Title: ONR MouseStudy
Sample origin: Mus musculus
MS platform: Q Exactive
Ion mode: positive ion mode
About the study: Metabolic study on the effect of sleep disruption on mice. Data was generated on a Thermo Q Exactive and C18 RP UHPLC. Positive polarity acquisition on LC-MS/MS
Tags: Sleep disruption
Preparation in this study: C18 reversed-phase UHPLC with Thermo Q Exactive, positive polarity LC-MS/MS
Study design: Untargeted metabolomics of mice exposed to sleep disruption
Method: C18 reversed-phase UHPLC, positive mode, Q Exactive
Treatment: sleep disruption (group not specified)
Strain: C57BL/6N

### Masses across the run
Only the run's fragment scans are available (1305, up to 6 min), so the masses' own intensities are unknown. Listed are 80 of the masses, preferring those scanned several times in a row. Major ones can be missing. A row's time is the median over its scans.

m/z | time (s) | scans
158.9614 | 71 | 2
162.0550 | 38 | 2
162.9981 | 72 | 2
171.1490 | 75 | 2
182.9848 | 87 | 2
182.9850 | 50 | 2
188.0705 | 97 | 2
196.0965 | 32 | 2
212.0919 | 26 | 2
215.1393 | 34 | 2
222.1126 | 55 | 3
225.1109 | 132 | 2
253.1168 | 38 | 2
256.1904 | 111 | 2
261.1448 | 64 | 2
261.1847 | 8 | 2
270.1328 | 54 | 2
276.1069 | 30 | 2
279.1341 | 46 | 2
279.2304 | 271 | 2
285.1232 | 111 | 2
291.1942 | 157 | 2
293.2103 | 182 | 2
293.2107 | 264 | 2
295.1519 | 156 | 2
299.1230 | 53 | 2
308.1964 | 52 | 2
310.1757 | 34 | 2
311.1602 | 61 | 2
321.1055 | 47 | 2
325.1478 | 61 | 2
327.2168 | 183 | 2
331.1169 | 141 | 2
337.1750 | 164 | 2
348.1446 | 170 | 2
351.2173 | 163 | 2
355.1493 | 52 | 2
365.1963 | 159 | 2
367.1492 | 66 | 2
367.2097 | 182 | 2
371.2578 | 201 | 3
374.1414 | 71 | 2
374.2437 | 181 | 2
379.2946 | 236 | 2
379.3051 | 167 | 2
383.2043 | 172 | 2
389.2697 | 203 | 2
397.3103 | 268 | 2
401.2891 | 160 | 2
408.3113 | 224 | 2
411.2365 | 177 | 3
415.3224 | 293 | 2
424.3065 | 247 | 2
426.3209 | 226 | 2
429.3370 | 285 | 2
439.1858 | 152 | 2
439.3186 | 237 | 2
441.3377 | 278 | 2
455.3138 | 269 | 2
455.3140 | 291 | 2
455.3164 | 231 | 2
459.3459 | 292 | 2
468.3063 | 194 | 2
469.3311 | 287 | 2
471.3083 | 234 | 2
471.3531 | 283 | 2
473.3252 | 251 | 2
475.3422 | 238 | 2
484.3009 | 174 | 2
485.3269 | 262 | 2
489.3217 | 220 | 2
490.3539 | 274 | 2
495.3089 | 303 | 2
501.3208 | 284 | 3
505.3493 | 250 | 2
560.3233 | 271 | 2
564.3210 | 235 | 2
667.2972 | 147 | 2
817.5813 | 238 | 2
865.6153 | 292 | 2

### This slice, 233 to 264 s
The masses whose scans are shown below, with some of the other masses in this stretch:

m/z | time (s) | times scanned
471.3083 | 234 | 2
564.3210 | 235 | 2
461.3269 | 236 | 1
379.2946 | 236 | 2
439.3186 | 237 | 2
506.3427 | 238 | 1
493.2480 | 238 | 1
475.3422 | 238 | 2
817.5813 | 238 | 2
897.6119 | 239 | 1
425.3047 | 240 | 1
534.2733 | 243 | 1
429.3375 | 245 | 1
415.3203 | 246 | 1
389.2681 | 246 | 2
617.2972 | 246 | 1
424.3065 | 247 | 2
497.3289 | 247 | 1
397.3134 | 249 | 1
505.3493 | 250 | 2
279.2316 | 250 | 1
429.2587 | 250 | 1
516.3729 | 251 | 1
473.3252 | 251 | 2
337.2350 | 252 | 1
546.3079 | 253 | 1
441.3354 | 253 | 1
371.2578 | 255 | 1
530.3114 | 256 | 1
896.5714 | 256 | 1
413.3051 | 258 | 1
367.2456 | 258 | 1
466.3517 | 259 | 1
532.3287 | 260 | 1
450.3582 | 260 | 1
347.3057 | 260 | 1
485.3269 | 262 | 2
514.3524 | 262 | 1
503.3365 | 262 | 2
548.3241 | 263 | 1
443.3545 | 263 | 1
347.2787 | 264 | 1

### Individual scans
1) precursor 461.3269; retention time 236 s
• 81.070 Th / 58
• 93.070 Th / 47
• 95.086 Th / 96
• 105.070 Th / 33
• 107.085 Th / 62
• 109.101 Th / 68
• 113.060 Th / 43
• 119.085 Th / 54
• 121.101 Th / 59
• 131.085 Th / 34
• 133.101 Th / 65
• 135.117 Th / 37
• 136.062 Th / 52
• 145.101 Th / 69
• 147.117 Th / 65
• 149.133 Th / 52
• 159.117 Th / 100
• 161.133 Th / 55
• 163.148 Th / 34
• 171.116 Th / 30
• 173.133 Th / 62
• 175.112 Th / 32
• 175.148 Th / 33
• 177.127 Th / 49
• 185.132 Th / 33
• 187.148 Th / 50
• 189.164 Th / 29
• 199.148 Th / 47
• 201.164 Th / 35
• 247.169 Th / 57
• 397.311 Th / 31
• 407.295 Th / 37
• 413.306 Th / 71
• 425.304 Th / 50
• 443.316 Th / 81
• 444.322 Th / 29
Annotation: Ion formula C28H45O5+; adduct and structure open.
Peaks: 81.070 = C6H9+ | 93.070 = C7H9+ | 95.086 = C7H11+ | 105.070 = C8H9+ | 107.085 = C8H11+ | 109.101 = C8H13+ | 113.060 = C6H9O2+ | 119.085 = C9H11+ | 131.085 = C10H11+ | 133.101 = C10H13+ | 135.117 = C10H15+ | 145.101 = C11H13+ | 147.117 = C11H15+ | 149.133 = C11H17+ | 159.117 = C12H15+ | 161.133 = C12H17+ | 163.148 = C12H19+ | 171.116 = C13H15+ | 173.133 = C13H17+ | 175.112 = C12H15O+ | 175.148 = C13H19+ | 177.127 = C12H17O+ | 185.132 = C14H17+ | 187.148 = C14H19+ | 189.164 = C14H21+ | 199.148 = C15H19+ | 201.164 = C15H21+ | 247.169 = C16H23O2+ | 397.311 = C27H41O2+ (loss of CH2O2 + H2O) | 407.295 = C28H39O2+ (loss of 3 H2O) | 413.306 = C27H41O3+ (loss of CH4O2) | 425.304 = C28H41O3+ (loss of 2 H2O) | 443.316 = C28H43O4+ (loss of H2O)

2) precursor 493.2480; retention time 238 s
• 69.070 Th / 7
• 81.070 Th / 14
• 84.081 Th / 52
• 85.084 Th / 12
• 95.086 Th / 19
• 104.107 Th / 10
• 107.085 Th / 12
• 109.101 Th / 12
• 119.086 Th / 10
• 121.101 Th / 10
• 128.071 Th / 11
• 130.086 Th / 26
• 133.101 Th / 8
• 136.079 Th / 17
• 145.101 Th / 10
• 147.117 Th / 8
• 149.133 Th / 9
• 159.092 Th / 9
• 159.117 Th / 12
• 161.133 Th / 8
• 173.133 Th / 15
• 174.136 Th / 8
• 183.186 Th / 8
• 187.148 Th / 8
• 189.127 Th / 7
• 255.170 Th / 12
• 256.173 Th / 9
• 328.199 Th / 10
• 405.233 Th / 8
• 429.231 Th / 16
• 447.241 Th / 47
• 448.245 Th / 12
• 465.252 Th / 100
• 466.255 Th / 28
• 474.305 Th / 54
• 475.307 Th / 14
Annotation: Precursor loses CO to 465.252, CH2O2 to 447.241, CH2O2 + H2O to 429.231. By mass alone: 173.133 C13H17+, 161.133 C12H17+, 159.117 C12H15+, 159.092 C10H11N2+, 149.133 C11H17+, 147.117 C11H15+, 145.101 C11H13+, 133.101 C10H13+, 119.086 C9H11+, 109.101 C8H13+, 107.085 C8H11+, 104.107 C5H14NO+, 95.086 C7H11+, 84.081 C5H10N+, 81.070 C6H9+, 69.070 C5H9+. No confident formula. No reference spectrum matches.

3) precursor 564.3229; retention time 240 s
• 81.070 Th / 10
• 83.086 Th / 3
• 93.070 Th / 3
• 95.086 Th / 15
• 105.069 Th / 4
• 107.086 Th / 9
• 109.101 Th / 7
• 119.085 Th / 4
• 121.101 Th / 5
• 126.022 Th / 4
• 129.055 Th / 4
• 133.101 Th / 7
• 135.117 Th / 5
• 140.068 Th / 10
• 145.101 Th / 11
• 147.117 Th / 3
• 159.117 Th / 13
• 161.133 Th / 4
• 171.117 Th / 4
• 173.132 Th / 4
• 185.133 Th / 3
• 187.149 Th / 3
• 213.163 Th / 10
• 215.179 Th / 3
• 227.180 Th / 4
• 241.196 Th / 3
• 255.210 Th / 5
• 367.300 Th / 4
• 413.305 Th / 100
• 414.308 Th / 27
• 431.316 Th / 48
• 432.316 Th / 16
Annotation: C27H50NO9S+; most likely C27H46O9S as [M+NH4]+. No structure assigned.

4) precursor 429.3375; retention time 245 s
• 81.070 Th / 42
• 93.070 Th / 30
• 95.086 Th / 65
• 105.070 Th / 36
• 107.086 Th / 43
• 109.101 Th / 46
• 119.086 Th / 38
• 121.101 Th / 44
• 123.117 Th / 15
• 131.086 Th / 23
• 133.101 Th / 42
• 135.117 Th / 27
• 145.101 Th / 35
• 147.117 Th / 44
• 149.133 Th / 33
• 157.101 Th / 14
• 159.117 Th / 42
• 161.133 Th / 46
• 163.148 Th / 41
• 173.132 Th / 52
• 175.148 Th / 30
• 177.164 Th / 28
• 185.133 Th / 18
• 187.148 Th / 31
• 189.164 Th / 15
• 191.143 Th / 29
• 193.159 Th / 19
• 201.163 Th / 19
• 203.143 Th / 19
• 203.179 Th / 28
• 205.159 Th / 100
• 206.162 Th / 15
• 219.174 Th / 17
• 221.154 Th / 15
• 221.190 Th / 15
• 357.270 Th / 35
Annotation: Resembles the [M+H-H2O]+ spectrum of Asiatic Acid (CC1CCC2(C(=O)O)CCC3(C)C(=CCC4C5(C)CC(O)C(O)C(C)(CO)C5CCC43C)C2C1C, m/z 471.3469); the precursor differs by -C2H2O. That gives C28H45O3+. The scaffold is a hypothesis.
Peaks: 81.070 = C6H9+ | 93.070 = C7H9+ | 95.086 = C7H11+ | 105.070 = C8H9+ | 107.086 = C8H11+ | 109.101 = C8H13+ | 119.086 = C9H11+ | 131.086 = C10H11+ | 133.101 = C10H13+ | 135.117 = C10H15+ | 145.101 = C11H13+ | 147.117 = C11H15+ | 149.133 = C11H17+ | 157.101 = C12H13+ | 159.117 = C12H15+ | 161.133 = C12H17+ | 163.148 = C12H19+ | 173.132 = C13H17+ | 175.148 = C13H19+ | 177.164 = C13H21+ | 187.148 = C14H19+ | 189.164 = C14H21+ | 191.143 = C13H19O+ | 201.163 = C15H21+ | 203.179 = C15H23+ | 205.159 = C14H21O+ | 219.174 = C15H23O+

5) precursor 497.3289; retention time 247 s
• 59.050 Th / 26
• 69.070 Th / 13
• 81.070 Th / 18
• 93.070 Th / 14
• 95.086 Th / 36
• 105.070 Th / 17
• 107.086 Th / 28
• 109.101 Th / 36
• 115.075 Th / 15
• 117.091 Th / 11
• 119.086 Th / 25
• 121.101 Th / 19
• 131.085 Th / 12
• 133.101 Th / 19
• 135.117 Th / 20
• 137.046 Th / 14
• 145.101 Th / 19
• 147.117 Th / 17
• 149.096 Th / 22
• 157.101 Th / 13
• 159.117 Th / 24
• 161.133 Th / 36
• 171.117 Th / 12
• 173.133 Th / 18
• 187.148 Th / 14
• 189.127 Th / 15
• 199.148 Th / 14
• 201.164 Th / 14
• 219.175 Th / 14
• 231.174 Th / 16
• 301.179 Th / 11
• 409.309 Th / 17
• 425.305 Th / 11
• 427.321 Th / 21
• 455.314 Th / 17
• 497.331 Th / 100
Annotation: By mass alone: 173.133 C13H17+, 171.117 C13H15+, 161.133 C12H17+, 159.117 C12H15+, 157.101 C12H13+, 147.117 C11H15+, 145.101 C11H13+, 135.117 C10H15+, 133.101 C10H13+, 131.085 C10H11+, 119.086 C9H11+, 109.101 C8H13+, 107.086 C8H11+, 105.070 C8H9+, 95.086 C7H11+, 93.070 C7H9+, 81.070 C6H9+, 69.070 C5H9+, 59.050 C3H7O+. Ranked ion formulas (unconfirmed): C28H49O5S+, score 0.37. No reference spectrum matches.

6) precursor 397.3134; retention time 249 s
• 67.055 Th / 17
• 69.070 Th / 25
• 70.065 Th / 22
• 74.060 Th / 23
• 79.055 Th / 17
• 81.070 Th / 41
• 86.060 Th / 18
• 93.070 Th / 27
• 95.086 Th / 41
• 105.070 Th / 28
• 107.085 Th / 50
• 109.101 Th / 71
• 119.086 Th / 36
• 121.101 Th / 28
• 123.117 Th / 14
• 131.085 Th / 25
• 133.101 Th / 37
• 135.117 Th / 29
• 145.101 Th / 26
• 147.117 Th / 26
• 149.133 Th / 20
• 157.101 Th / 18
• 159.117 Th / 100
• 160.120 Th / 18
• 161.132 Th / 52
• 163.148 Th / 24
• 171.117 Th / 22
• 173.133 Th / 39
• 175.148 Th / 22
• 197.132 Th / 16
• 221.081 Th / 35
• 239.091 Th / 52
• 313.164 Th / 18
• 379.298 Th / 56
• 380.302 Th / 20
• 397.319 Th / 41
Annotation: By mass alone: 173.133 C13H17+, 171.117 C13H15+, 163.148 C12H19+, 161.132 C12H17+, 159.117 C12H15+, 157.101 C12H13+, 149.133 C11H17+, 147.117 C11H15+, 145.101 C11H13+, 135.117 C10H15+, 133.101 C10H13+, 131.085 C10H11+, 123.117 C9H15+, 119.086 C9H11+, 109.101 C8H13+, 107.085 C8H11+, 105.070 C8H9+, 95.086 C7H11+, 93.070 C7H9+, 86.060 C4H8NO+, 81.070 C6H9+, 79.055 C6H7+, 74.060 C3H8NO+, 70.065 C4H8N+, 69.070 C5H9+, 67.055 C5H7+. No confident formula. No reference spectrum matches.

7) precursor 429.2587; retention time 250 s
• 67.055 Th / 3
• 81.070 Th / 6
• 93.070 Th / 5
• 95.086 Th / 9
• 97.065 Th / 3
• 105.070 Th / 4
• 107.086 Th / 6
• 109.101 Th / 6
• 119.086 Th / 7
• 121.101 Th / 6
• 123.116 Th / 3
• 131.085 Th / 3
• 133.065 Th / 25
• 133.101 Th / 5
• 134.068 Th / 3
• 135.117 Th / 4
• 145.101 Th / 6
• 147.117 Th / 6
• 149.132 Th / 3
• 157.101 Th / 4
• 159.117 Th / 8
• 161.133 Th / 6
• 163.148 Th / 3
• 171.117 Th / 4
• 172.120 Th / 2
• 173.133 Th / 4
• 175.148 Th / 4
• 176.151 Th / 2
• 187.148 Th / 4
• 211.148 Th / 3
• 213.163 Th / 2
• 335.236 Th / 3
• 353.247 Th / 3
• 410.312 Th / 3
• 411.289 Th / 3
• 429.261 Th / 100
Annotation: C24H38NaO5+; most likely C24H38O5 as [M+Na]+. No structure assigned. Likely class: Steroids and steroid derivatives.
Possible structures for C24H38O5 [M+Na]+ (probability): 3-Dehydrocholic acid, CC(CCC(=O)O)C1CCC2C3C(O)CC4CC(=O)CCC4(C)C3CC(O)C12C 26% | 3alpha,6beta,7beta-Trihydroxy-5beta-chol-22-en-24-oic Acid, CC(C=CC(=O)O)C1CCC2C3C(O)C(O)C4CC(O)CCC4(C)C3CCC12C 6% | CC1CCC(=O)OC2CC3C4C(O)CC5CC(O)CCC5(C)C4CC(O)C3(C)C12 3% | other 65%
Peaks: 67.055 = C5H7+ | 81.070 = C6H9+ | 93.070 = C7H9+ | 95.086 = C7H11+ | 97.065 = C6H9O+ | 105.070 = C8H9+ | 107.086 = C8H11+ | 109.101 = C8H13+ | 119.086 = C9H11+ | 123.116 = C9H15+ | 131.085 = C10H11+ | 133.065 = C9H9O+ | 133.101 = C10H13+ | 135.117 = C10H15+ | 145.101 = C11H13+ | 147.117 = C11H15+ | 149.132 = C11H17+ | 157.101 = C12H13+ | 159.117 = C12H15+ | 161.133 = C12H17+ | 163.148 = C12H19+ | 171.117 = C13H15+ | 173.133 = C13H17+ | 175.148 = C13H19+ | 187.148 = C14H19+ | 211.148 = C16H19+ | 213.163 = C16H21+ | 429.261 = C24H38NaO5+ precursor

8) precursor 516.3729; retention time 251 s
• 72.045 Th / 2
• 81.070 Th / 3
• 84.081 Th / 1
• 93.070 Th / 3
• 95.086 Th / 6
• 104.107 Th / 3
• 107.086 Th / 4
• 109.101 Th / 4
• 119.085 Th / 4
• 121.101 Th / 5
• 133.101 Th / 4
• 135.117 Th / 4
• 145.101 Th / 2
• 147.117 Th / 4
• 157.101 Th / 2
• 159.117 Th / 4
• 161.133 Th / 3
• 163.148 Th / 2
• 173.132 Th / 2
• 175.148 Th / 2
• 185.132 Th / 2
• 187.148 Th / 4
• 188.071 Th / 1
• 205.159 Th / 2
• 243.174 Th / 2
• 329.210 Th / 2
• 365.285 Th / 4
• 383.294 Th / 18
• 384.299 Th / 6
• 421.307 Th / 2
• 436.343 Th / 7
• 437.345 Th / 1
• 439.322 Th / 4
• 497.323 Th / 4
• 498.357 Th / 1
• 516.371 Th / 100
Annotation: By mass alone: 173.132 C13H17+, 163.148 C12H19+, 161.133 C12H17+, 159.117 C12H15+, 157.101 C12H13+, 147.117 C11H15+, 145.101 C11H13+, 135.117 C10H15+, 133.101 C10H13+, 119.085 C9H11+, 109.101 C8H13+, 107.086 C8H11+, 104.107 C5H14NO+, 95.086 C7H11+, 93.070 C7H9+, 84.081 C5H10N+, 81.070 C6H9+, 72.045 C3H6NO+. No confident formula. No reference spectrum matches.

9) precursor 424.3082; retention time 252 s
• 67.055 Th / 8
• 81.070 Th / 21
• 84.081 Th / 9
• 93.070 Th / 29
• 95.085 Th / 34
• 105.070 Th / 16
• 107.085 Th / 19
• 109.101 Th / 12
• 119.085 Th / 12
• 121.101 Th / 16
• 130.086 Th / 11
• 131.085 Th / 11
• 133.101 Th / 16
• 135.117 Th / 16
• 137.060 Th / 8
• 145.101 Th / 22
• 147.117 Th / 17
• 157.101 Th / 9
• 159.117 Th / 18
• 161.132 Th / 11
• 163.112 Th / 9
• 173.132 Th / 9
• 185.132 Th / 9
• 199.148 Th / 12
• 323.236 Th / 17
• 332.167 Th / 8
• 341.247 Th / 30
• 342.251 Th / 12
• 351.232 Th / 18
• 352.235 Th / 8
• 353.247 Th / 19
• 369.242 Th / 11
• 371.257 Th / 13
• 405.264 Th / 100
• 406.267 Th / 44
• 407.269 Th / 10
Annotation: Elutes with scan 7, and the two masses fit one molecule, C24H38O5, as [M+Na]+ there and [M+NH4]+ here. So this ion is probably C24H42NO5+.
Peaks: 67.055 = C5H7+ | 81.070 = C6H9+ | 93.070 = C7H9+ | 95.085 = C7H11+ | 105.070 = C8H9+ | 107.085 = C8H11+ | 109.101 = C8H13+ | 119.085 = C9H11+ | 131.085 = C10H11+ | 133.101 = C10H13+ | 135.117 = C10H15+ | 137.060 = C8H9O2+ | 145.101 = C11H13+ | 147.117 = C11H15+ | 157.101 = C12H13+ | 159.117 = C12H15+ | 161.132 = C12H17+ | 163.112 = C11H15O+ | 173.132 = C13H17+ | 185.132 = C14H17+ | 199.148 = C15H19+ | 323.236 = C23H31O+ | 341.247 = C23H33O2+ | 353.247 = C24H33O2+ | 371.257 = C24H35O3+ (loss of 2 H2O + NH3)

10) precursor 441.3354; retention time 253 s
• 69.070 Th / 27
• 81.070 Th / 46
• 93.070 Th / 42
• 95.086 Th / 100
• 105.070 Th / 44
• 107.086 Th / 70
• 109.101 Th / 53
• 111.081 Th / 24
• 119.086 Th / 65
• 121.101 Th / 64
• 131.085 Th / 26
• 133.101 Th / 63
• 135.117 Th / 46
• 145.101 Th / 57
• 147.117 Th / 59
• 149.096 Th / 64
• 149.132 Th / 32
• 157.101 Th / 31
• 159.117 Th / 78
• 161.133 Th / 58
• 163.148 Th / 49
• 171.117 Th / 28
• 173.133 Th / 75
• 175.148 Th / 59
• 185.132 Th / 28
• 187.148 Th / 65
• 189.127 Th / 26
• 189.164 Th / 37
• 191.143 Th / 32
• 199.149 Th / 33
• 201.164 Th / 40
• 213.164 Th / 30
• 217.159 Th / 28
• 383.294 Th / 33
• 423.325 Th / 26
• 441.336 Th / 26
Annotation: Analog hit: Alisol B 23-acetate | CC(=O)OC(CC(C)C1=C2CC(O)C3C4(C)CCC(=O)C(C)(C)C4CCC3(C)C2(C)CC1)C1OC1(C)C | [M+H-H2O]+ | delta -56.0262 | -C3H4O. That gives C29H45O3+. The link is tentative.
Peaks: 69.070 = C5H9+ | 81.070 = C6H9+ | 93.070 = C7H9+ | 95.086 = C7H11+ | 105.070 = C8H9+ | 107.086 = C8H11+ | 109.101 = C8H13+ | 119.086 = C9H11+ | 131.085 = C10H11+ | 133.101 = C10H13+ | 135.117 = C10H15+ | 145.101 = C11H13+ | 147.117 = C11H15+ | 149.096 = C10H13O+ | 149.132 = C11H17+ | 157.101 = C12H13+ | 159.117 = C12H15+ | 161.133 = C12H17+ | 163.148 = C12H19+ | 171.117 = C13H15+ | 173.133 = C13H17+ | 175.148 = C13H19+ | 187.148 = C14H19+ | 189.164 = C14H21+ | 199.149 = C15H19+ | 201.164 = C15H21+ | 213.164 = C16H21+ | 217.159 = C15H21O+ | 383.294 = C26H39O2+ (loss of C3H6O) | 441.336 = C29H45O3+ precursor

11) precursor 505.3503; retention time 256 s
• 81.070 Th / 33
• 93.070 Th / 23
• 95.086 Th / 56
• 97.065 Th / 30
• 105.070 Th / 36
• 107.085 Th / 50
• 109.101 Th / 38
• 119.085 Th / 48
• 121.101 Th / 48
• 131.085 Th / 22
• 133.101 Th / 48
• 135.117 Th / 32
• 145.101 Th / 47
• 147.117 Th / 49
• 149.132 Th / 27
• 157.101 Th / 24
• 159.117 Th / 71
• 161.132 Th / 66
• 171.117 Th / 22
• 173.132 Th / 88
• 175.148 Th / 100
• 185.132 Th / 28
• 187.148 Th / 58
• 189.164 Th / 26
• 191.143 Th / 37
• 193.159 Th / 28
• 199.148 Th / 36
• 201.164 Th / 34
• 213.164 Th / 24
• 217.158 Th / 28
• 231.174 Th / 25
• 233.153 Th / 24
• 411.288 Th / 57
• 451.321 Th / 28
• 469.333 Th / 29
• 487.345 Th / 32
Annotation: Precursor loses 3 H2O to 451.321. By mass alone: 173.132 C13H17+, 171.117 C13H15+, 161.132 C12H17+, 159.117 C12H15+, 157.101 C12H13+, 149.132 C11H17+, 147.117 C11H15+, 145.101 C11H13+, 135.117 C10H15+, 133.101 C10H13+, 131.085 C10H11+, 119.085 C9H11+, 109.101 C8H13+, 107.085 C8H11+, 105.070 C8H9+, 95.086 C7H11+, 93.070 C7H9+, 81.070 C6H9+. No confident formula. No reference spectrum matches.

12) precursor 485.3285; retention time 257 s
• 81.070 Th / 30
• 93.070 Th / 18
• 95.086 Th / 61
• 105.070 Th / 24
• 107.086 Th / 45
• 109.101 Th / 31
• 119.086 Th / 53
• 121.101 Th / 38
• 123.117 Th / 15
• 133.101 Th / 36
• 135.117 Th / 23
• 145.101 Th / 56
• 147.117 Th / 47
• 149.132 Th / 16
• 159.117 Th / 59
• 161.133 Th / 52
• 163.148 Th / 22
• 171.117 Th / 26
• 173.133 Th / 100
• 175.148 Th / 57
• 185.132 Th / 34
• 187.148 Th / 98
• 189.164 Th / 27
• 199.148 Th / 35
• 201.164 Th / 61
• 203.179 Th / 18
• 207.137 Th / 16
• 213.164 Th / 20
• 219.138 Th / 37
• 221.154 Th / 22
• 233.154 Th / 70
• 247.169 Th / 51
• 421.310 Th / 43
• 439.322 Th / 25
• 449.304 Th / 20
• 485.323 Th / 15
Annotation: C30H45O5+; most likely C30H44O5 as [M+H]+. No structure assigned. Likely class: Prenol lipids.
Peaks: 81.070 = C6H9+ | 93.070 = C7H9+ | 95.086 = C7H11+ | 105.070 = C8H9+ | 107.086 = C8H11+ | 109.101 = C8H13+ | 119.086 = C9H11+ | 123.117 = C9H15+ | 133.101 = C10H13+ | 135.117 = C10H15+ | 145.101 = C11H13+ | 147.117 = C11H15+ | 149.132 = C11H17+ | 159.117 = C12H15+ | 161.133 = C12H17+ | 163.148 = C12H19+ | 171.117 = C13H15+ | 173.133 = C13H17+ | 175.148 = C13H19+ | 185.132 = C14H17+ | 187.148 = C14H19+ | 189.164 = C14H21+ | 199.148 = C15H19+ | 201.164 = C15H21+ | 203.179 = C15H23+ | 207.137 = C13H19O2+ | 213.164 = C16H21+ | 219.138 = C14H19O2+ | 221.154 = C14H21O2+ | 233.154 = C15H21O2+ | 247.169 = C16H23O2+ | 421.310 = C29H41O2+ (loss of CH2O2 + H2O) | 439.322 = C29H43O3+ (loss of CH2O2) | 449.304 = C30H41O3+ (loss of 2 H2O) | 485.323 = C30H45O5+ precursor

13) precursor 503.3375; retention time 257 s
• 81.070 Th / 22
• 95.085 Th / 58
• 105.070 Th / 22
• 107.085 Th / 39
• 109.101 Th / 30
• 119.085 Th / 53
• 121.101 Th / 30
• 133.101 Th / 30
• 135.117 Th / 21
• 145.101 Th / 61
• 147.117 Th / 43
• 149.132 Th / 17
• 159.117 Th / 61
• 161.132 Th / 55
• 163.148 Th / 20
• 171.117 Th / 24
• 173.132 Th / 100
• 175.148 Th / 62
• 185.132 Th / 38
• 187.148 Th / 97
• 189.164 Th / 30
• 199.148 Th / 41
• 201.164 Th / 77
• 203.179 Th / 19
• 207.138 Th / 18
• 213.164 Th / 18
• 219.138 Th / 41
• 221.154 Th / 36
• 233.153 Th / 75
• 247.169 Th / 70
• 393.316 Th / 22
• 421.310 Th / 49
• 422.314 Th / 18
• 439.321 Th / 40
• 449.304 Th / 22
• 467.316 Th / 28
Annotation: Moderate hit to ilexgeninA, CC1CCC2(C(=O)O)CCC3(C)C(=CCC4C5(C)CCC(O)C(C)(C(=O)O)C5CCC43C)C2C1(C)O; C30H46O6 as [M+H]+. The formula is firmer than the structure. (Lipids and lipid-like molecules > Prenol lipids).
Peaks: 81.070 = C6H9+ | 95.085 = C7H11+ | 105.070 = C8H9+ | 107.085 = C8H11+ | 109.101 = C8H13+ | 119.085 = C9H11+ | 133.101 = C10H13+ | 135.117 = C10H15+ | 145.101 = C11H13+ | 147.117 = C11H15+ | 149.132 = C11H17+ | 159.117 = C12H15+ | 161.132 = C12H17+ | 163.148 = C12H19+ | 171.117 = C13H15+ | 173.132 = C13H17+ | 175.148 = C13H19+ | 185.132 = C14H17+ | 187.148 = C14H19+ | 189.164 = C14H21+ | 199.148 = C15H19+ | 201.164 = C15H21+ | 213.164 = C16H21+ | 219.138 = C14H19O2+ | 221.154 = C14H21O2+ | 247.169 = C16H23O2+ | 393.316 = C28H41O+ (loss of C2H6O5) | 421.310 = C29H41O2+ | 439.321 = C29H43O3+ (loss of CH2O2 + H2O) | 467.316 = C30H43O4+ (loss of 2 H2O)

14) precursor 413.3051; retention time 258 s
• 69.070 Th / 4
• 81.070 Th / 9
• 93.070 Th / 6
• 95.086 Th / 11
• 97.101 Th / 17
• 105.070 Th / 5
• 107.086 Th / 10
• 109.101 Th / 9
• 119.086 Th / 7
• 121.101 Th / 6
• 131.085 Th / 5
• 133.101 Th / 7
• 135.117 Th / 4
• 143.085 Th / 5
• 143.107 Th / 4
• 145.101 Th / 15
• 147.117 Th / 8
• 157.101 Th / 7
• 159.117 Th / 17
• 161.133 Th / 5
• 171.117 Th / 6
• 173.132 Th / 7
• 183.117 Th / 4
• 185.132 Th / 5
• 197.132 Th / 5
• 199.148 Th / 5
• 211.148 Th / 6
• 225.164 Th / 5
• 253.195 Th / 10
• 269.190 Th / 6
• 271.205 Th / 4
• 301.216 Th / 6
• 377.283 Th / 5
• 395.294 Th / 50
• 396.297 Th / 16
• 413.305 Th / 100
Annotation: Level 3: related to the [M+H-2H2O]+ ion of trihydroxycholestanoic acid, CC(CCCC(C)C1CCC2C3C(O)CC4CC(O)CCC4(C)C3CC(O)C12C)C(=O)O, with -H2 (-2.0157 Da). That gives C27H41O3+. The scaffold is a hypothesis.
Peaks: 93.070 = C7H9+ | 95.086 = C7H11+ | 105.070 = C8H9+ | 107.086 = C8H11+ | 109.101 = C8H13+ | 119.086 = C9H11+ | 131.085 = C10H11+ | 133.101 = C10H13+ | 135.117 = C10H15+ | 143.085 = C11H11+ | 145.101 = C11H13+ | 147.117 = C11H15+ | 157.101 = C12H13+ | 159.117 = C12H15+ | 161.133 = C12H17+ | 171.117 = C13H15+ | 173.132 = C13H17+ | 183.117 = C14H15+ | 185.132 = C14H17+ | 197.132 = C15H17+ | 199.148 = C15H19+ | 211.148 = C16H19+ | 225.164 = C17H21+ (loss of C10H20O3) | 253.195 = C19H25+ (loss of C8H16O3) | 301.216 = C20H29O2+ (loss of C7H12O) | 377.283 = C27H37O+ (loss of 2 H2O) | 395.294 = C27H39O2+ (loss of H2O) | 413.305 = C27H41O3+ precursor

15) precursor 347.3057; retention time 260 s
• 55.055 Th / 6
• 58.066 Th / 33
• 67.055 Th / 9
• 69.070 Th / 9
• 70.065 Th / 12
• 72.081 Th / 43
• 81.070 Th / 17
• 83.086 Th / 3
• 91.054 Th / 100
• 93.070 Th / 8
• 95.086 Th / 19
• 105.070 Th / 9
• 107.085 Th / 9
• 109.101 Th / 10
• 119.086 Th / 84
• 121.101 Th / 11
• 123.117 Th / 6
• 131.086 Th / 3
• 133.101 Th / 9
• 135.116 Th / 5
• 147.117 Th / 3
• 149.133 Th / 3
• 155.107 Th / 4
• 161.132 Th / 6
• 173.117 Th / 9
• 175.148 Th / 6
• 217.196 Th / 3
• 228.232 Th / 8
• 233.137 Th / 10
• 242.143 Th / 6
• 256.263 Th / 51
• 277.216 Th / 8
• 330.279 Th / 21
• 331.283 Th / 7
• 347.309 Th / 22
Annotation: Best ion formula, uncertain: C22H39N2O+.
Peaks: 55.055 = C4H7+ | 58.066 = C3H8N+ | 67.055 = C5H7+ | 69.070 = C5H9+ | 70.065 = C4H8N+ | 72.081 = C4H10N+ | 81.070 = C6H9+ | 91.054 = C7H7+ | 93.070 = C7H9+ | 95.086 = C7H11+ | 105.070 = C8H9+ | 107.085 = C8H11+ | 109.101 = C8H13+ | 119.086 = C9H11+ | 123.117 = C9H15+ | 133.101 = C10H13+ | 135.116 = C10H15+ | 161.132 = C12H17+ (loss of C10H22N2O) | 175.148 = C13H19+ (loss of C9H20N2O) | 228.232 = C14H30NO+ (loss of C8H9N) | 256.263 = C16H34NO+ (loss of C6H5N) | 330.279 = C22H36NO+ (loss of NH3) | 347.309 = C22H39N2O+ precursor

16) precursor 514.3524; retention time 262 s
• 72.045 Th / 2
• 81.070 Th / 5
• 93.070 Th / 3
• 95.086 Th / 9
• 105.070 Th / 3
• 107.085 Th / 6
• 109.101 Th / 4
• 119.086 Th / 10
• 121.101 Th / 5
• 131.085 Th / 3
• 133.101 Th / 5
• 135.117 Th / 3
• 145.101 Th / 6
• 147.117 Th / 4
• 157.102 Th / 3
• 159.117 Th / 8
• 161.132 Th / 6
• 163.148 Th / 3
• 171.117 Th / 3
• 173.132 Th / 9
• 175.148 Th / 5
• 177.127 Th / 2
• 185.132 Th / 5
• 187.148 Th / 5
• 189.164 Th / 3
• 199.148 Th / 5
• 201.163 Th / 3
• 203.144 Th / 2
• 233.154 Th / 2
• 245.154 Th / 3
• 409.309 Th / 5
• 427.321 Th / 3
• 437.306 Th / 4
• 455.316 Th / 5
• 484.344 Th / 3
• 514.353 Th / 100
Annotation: Best ion formula, uncertain: C31H48NO5+. This scan alone may not settle the call.
Peaks: 72.045 = C3H6NO+ | 81.070 = C6H9+ | 93.070 = C7H9+ | 95.086 = C7H11+ | 105.070 = C8H9+ | 107.085 = C8H11+ | 109.101 = C8H13+ | 119.086 = C9H11+ | 131.085 = C10H11+ | 133.101 = C10H13+ | 135.117 = C10H15+ | 145.101 = C11H13+ | 147.117 = C11H15+ | 157.102 = C12H13+ | 159.117 = C12H15+ | 161.132 = C12H17+ | 163.148 = C12H19+ | 171.117 = C13H15+ | 173.132 = C13H17+ | 175.148 = C13H19+ | 177.127 = C12H17O+ | 185.132 = C14H17+ | 187.148 = C14H19+ | 189.164 = C14H21+ | 199.148 = C15H19+ | 201.163 = C15H21+ | 203.144 = C14H19O+ | 233.154 = C15H21O2+ | 245.154 = C16H21O2+ | 409.309 = C28H41O2+ (loss of C3H7NO3) | 427.321 = C28H43O3+ (loss of C3H5NO2) | 437.306 = C29H41O3+ (loss of C2H7NO2) | 455.316 = C29H43O4+ (loss of C2H5NO) | 484.344 = C30H46NO4+ (loss of CH2O) | 514.353 = C31H48NO5+ precursor

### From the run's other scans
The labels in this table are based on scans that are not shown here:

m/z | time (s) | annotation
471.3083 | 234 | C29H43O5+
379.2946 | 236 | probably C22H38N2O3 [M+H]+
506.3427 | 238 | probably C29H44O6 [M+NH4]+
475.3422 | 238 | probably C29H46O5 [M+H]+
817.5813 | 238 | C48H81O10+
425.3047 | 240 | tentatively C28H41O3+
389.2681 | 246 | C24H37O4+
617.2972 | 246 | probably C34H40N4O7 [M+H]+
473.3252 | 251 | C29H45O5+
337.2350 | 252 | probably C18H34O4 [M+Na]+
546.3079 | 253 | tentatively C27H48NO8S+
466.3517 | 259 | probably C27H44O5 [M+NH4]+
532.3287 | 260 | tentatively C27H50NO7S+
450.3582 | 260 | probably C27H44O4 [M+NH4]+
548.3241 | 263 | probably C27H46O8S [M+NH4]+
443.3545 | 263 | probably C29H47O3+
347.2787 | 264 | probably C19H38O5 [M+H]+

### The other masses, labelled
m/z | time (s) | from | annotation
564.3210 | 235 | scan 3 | probably C27H46O9S [M+NH4]+
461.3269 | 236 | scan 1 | C28H45O5+
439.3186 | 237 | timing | probably [M+H-2H2O]+ of the molecule that gives 475.3422 (C29H46O5)
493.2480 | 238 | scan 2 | no label
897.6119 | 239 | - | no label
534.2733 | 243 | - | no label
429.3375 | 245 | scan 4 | C28H45O3+
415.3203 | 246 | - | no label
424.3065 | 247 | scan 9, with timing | probably [M+NH4]+ of the molecule that gives 429.2587 (C24H38O5)
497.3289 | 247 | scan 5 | no label
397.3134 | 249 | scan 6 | no label
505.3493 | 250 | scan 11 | no label
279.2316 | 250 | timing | probably [M+H-2H2O]+ of the molecule that gives 337.2350 (C18H34O4)
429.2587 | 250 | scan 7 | probably C24H38O5 [M+Na]+
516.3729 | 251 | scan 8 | no label
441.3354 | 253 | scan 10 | C29H45O3+
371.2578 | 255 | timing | probably [M+H-2H2O]+ of the molecule that gives 429.2587 (C24H38O5)
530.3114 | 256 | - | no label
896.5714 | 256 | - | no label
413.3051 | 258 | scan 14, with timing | probably [M+H-2H2O]+ of the molecule that gives 466.3517 (C27H44O5)
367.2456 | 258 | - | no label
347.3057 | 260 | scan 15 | tentatively C22H39N2O+
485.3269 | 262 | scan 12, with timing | probably [M+H-H2O]+ of the molecule that gives 503.3365 (tentatively ilexgeninA or an isomer)
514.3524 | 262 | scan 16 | tentatively C31H48NO5+
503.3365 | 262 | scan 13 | tentatively ilexgeninA or an isomer, C30H46O6 [M+H]+

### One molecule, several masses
- At 238 s, 2 masses probably come from one molecule, C29H46O5: 475.3422 [M+H]+ and 439.3186 [M+H-2H2O]+.
- At 250 s, 3 masses probably come from one molecule, C24H38O5: 429.2587 [M+Na]+, 424.3065 [M+NH4]+ and 371.2578 [M+H-2H2O]+.
- At 252 s, 2 masses probably come from one molecule, C18H34O4: 337.2350 [M+Na]+ and 279.2316 [M+H-2H2O]+.
- At 259 s, 2 masses probably come from one molecule, C27H44O5: 466.3517 [M+NH4]+ and 413.3051 [M+H-2H2O]+.
- At 262 s, 2 masses probably come from one molecule, tentatively ilexgeninA or an isomer (C30H46O6): 503.3365 [M+H]+ and 485.3269 [M+H-H2O]+.